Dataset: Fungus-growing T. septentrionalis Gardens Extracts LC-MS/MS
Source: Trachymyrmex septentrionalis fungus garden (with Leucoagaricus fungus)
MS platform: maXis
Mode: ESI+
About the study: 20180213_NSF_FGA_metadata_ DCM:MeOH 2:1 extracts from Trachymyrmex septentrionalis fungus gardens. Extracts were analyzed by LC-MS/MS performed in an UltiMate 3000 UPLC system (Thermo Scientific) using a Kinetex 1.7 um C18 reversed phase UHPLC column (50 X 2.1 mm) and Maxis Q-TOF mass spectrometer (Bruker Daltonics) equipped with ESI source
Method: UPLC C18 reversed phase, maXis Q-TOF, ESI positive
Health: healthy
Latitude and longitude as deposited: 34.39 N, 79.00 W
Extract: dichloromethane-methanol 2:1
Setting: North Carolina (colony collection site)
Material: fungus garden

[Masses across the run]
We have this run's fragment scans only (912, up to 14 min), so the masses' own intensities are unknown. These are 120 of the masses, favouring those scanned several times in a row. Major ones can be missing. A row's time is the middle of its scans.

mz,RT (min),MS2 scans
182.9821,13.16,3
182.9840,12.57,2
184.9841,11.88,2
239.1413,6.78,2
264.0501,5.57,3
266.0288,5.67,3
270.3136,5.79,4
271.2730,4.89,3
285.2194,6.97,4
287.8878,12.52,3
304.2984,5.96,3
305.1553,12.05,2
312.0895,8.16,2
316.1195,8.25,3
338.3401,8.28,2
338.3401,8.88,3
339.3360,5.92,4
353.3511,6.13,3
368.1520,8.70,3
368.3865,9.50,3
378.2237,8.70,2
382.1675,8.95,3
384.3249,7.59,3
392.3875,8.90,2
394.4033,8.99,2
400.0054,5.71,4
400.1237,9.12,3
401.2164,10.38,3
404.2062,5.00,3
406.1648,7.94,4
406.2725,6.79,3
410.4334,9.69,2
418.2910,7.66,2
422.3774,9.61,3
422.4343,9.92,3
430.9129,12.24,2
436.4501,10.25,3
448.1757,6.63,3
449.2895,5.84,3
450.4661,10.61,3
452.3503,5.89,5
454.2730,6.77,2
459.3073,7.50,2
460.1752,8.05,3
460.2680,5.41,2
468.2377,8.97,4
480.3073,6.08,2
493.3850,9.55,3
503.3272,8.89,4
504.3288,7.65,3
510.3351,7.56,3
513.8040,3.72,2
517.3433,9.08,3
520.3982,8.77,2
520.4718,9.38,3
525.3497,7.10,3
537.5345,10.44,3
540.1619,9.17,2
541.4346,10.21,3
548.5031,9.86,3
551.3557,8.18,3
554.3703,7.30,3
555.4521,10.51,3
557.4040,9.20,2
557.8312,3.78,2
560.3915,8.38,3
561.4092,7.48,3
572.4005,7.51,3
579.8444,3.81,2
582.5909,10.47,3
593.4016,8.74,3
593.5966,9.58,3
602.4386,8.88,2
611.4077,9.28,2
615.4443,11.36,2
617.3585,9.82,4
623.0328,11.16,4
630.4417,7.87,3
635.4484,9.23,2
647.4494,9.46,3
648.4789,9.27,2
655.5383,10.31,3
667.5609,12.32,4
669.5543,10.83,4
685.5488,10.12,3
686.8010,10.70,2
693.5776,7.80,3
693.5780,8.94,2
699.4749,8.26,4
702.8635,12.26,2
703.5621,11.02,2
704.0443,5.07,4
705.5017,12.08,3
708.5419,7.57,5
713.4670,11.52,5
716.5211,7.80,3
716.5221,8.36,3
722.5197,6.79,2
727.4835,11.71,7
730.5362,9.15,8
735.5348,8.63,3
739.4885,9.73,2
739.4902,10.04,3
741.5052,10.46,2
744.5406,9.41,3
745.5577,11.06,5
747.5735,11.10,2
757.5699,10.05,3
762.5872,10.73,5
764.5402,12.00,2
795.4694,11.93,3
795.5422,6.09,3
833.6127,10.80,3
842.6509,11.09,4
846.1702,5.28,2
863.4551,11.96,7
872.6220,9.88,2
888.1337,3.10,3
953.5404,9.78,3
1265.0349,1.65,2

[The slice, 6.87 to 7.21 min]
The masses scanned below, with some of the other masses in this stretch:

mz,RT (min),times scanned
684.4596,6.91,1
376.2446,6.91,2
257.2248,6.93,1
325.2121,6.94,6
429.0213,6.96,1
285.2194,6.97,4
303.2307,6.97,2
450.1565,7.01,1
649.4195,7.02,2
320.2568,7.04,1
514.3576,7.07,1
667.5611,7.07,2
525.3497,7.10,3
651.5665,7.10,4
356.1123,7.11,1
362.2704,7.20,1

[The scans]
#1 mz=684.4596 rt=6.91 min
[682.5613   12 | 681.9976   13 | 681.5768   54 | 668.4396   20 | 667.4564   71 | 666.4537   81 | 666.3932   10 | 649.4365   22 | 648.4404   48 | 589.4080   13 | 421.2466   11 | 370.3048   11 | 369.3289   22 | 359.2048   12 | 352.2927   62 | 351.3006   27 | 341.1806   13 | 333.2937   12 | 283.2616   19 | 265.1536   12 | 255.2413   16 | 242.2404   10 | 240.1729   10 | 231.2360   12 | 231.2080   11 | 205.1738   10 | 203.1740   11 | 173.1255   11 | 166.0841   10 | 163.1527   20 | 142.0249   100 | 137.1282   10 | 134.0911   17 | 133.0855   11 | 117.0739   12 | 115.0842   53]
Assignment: Neutral losses: H2O to 666.4537, 2 H2O to 648.4404.

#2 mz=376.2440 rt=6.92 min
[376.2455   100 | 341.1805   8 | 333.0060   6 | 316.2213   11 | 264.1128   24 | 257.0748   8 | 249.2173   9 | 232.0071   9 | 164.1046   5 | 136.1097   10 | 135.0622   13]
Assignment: Best ion formula, uncertain: C20H35NNaO4+. This scan alone may not settle the call.

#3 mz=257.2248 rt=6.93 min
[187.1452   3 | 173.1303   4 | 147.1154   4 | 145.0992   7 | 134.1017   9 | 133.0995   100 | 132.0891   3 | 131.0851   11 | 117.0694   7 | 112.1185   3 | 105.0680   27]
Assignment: Best ion formula, uncertain: C19H29+. Possibly formed in the source. Much of the strong signal is not assigned to this ion.

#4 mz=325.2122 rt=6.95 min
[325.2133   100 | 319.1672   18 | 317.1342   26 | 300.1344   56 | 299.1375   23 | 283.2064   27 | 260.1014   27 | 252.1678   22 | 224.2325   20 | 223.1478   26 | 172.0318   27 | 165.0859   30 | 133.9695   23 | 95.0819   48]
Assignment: The ion is C20H30NaO2+. This ion alone may not settle the call. Much of the strong signal is not assigned to this ion.

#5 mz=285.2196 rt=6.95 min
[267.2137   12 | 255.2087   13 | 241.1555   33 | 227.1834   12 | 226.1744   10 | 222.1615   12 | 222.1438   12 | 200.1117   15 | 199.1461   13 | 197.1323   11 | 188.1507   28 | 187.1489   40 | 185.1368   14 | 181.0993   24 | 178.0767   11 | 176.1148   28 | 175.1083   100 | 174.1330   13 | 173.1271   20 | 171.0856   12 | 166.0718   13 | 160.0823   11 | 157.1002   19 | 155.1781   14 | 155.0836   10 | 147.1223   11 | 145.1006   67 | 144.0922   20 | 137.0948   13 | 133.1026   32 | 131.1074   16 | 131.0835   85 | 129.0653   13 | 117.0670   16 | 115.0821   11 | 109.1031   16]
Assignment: Best ion formula, uncertain: C20H29O+. Much of the strong signal is not assigned to this ion.

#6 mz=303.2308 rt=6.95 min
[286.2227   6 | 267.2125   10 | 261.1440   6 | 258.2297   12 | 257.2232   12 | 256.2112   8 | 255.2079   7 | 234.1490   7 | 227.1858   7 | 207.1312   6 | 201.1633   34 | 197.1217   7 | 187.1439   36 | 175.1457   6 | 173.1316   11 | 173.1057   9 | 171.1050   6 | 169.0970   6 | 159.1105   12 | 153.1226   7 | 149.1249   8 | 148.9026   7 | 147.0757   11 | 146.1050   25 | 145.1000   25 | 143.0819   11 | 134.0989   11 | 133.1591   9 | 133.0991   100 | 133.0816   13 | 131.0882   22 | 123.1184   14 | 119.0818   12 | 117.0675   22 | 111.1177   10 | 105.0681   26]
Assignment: The ion is C20H31O2+. Much of the strong signal is not assigned to this ion.

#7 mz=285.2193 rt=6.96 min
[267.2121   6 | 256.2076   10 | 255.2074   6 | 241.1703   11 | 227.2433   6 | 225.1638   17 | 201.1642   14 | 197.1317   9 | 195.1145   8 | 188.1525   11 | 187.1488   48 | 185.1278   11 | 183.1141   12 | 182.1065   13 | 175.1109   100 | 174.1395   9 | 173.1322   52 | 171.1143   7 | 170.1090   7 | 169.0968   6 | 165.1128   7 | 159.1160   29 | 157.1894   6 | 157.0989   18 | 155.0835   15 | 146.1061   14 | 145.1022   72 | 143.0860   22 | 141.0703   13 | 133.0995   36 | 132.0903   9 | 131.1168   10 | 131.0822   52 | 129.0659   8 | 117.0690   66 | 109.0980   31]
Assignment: The ion is C20H29O+. This scan alone may not settle the call.
Peak assignments:
- 117.0690 C9H9+ loss of C11H20O
- 141.0703 C11H9+ loss of C9H20O
- 143.0860 C11H11+ loss of C9H18O
- 145.1022 C11H13+ loss of C9H16O
- 159.1160 C12H15+ loss of C8H14O
- 173.1322 C13H17+ loss of C7H12O
- 175.1109 C12H15O+ loss of C8H14
- 187.1488 C14H19+ loss of C6H10O
- 197.1317 C15H17+ loss of C5H12O
- 201.1642 C15H21+ loss of C5H8O
- 225.1638 C17H21+ loss of C3H8O
- 267.2121 C20H27+ loss of H2O

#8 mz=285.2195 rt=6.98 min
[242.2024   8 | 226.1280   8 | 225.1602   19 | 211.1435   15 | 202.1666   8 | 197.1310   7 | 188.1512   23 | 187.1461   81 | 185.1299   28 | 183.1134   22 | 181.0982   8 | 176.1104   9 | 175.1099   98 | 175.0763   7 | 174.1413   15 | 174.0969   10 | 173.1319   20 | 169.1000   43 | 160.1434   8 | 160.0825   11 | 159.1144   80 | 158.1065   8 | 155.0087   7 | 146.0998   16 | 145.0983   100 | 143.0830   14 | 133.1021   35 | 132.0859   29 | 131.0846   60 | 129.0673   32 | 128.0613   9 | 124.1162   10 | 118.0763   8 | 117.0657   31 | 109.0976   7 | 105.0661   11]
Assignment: The ion is C20H29O+. This scan alone may not settle the call. Much of the strong signal is not assigned to this ion.

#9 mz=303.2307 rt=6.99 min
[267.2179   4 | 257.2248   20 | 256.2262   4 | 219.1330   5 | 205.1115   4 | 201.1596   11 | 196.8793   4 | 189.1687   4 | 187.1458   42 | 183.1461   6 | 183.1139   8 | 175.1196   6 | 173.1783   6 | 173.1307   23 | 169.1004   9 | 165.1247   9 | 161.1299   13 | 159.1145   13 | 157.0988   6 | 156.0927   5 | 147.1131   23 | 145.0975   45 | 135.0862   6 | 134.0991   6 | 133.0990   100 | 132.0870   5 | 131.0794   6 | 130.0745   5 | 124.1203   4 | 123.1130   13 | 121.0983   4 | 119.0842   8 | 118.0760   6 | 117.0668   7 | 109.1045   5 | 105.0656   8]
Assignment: The ion is C20H31O2+. Much of the strong signal is not assigned to this ion.

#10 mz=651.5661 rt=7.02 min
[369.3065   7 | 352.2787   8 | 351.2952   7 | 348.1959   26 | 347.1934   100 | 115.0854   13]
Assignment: The ion is C39H75N2O5+. This scan alone may not settle the call.

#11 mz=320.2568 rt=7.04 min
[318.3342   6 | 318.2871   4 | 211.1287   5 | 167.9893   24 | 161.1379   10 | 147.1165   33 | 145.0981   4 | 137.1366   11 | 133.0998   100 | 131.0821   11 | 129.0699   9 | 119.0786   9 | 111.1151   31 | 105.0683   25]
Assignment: Best ion formula, uncertain: C20H34NO2+. This scan alone may not settle the call.

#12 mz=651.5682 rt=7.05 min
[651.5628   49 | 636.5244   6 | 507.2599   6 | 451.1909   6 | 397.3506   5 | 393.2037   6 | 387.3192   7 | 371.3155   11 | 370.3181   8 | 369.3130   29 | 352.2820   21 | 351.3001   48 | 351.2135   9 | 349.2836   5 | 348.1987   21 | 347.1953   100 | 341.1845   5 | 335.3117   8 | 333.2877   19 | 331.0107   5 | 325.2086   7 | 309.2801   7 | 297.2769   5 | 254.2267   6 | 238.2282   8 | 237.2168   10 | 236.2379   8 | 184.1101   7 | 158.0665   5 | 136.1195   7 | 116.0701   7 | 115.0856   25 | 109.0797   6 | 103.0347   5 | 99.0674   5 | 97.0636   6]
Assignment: Best ion formula, uncertain: C39H75N2O5+. This scan alone may not settle the call.

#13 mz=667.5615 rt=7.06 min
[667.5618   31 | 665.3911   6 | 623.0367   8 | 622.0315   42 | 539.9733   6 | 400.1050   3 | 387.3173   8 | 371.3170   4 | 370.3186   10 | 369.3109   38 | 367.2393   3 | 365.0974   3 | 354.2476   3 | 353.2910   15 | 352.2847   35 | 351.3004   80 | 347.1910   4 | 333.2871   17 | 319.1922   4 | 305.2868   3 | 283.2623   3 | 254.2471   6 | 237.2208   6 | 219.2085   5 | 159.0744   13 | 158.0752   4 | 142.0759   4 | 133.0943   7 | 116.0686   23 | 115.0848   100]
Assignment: C39H75N2O6+; most likely C39H74N2O6 as [M+H]+. No structure assigned. Class: Carboxylic acids and derivatives.
Peak assignments:
- 219.2085 C11H27N2O2+
- 237.2208 C16H29O+
- 254.2471 C16H32NO+
- 351.3004 C21H39N2O2+
- 352.2847 C21H38NO3+
- 369.3109 C21H41N2O3+
- 667.5618 precursor

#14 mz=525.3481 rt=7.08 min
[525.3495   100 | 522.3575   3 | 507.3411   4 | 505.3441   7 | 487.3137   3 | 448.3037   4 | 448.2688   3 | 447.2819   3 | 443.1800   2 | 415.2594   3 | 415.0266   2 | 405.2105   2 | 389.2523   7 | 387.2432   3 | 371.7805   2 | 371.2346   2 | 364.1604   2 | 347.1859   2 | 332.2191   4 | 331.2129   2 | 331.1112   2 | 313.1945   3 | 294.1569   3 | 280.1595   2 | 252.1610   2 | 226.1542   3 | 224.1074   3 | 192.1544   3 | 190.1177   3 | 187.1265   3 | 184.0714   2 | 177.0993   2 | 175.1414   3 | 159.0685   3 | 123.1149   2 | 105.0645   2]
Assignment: Neutral losses: H2O to 507.3411, HF to 505.3441.

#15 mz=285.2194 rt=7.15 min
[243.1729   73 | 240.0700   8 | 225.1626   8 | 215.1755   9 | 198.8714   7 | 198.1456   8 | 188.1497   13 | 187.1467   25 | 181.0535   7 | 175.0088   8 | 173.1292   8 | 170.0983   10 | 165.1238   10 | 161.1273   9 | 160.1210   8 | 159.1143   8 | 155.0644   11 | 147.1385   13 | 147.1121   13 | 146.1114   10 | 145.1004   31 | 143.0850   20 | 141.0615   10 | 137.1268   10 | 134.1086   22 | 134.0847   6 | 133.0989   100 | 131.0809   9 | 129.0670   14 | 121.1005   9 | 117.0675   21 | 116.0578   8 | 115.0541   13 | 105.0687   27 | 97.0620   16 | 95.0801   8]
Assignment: The ion is C20H29O+. This scan alone may not settle the call. Much of the strong signal is not assigned to this ion.

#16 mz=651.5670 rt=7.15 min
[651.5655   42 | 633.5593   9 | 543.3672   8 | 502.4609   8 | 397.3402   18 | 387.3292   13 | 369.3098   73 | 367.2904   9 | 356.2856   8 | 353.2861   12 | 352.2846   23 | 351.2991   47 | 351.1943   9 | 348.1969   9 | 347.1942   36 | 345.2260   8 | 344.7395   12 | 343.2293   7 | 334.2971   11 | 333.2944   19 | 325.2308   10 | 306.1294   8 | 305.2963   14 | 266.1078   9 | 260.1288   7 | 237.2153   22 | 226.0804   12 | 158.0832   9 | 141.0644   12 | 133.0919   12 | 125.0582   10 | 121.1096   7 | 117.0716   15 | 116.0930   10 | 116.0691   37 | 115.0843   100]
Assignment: Best ion formula, uncertain: C39H75N2O5+.

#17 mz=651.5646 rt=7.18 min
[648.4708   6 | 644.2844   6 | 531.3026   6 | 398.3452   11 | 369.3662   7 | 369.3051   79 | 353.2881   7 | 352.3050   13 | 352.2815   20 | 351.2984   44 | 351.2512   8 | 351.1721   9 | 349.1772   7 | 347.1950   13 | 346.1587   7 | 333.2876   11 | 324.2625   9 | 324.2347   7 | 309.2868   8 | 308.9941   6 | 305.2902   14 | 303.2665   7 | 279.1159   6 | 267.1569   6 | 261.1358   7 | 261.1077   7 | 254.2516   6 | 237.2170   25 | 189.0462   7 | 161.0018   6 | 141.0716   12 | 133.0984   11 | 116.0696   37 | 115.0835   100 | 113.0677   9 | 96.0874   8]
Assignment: The ion is C39H75N2O5+. This scan alone may not settle the call.

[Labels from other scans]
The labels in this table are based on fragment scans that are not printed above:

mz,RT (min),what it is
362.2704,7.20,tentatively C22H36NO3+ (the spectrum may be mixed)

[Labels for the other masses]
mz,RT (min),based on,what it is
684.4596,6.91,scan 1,no label
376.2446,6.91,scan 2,tentatively C20H35NNaO4+
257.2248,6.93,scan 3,tentatively C19H29+ (the spectrum may be mixed)
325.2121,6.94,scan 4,probably C20H30NaO2+ (the spectrum may be mixed)
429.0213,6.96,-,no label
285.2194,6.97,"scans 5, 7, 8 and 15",tentatively C20H29O+ (the spectrum may be mixed)
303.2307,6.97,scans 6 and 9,probably C20H31O2+ (the spectrum may be mixed)
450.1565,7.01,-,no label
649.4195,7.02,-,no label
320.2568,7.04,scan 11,tentatively C20H34NO2+
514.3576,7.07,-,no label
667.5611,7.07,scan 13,probably C39H74N2O6 [M+H]+
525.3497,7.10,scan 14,no label
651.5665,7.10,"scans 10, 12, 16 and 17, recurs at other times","probably C39H75N2O5+ (perhaps background, or a peak's tail)"
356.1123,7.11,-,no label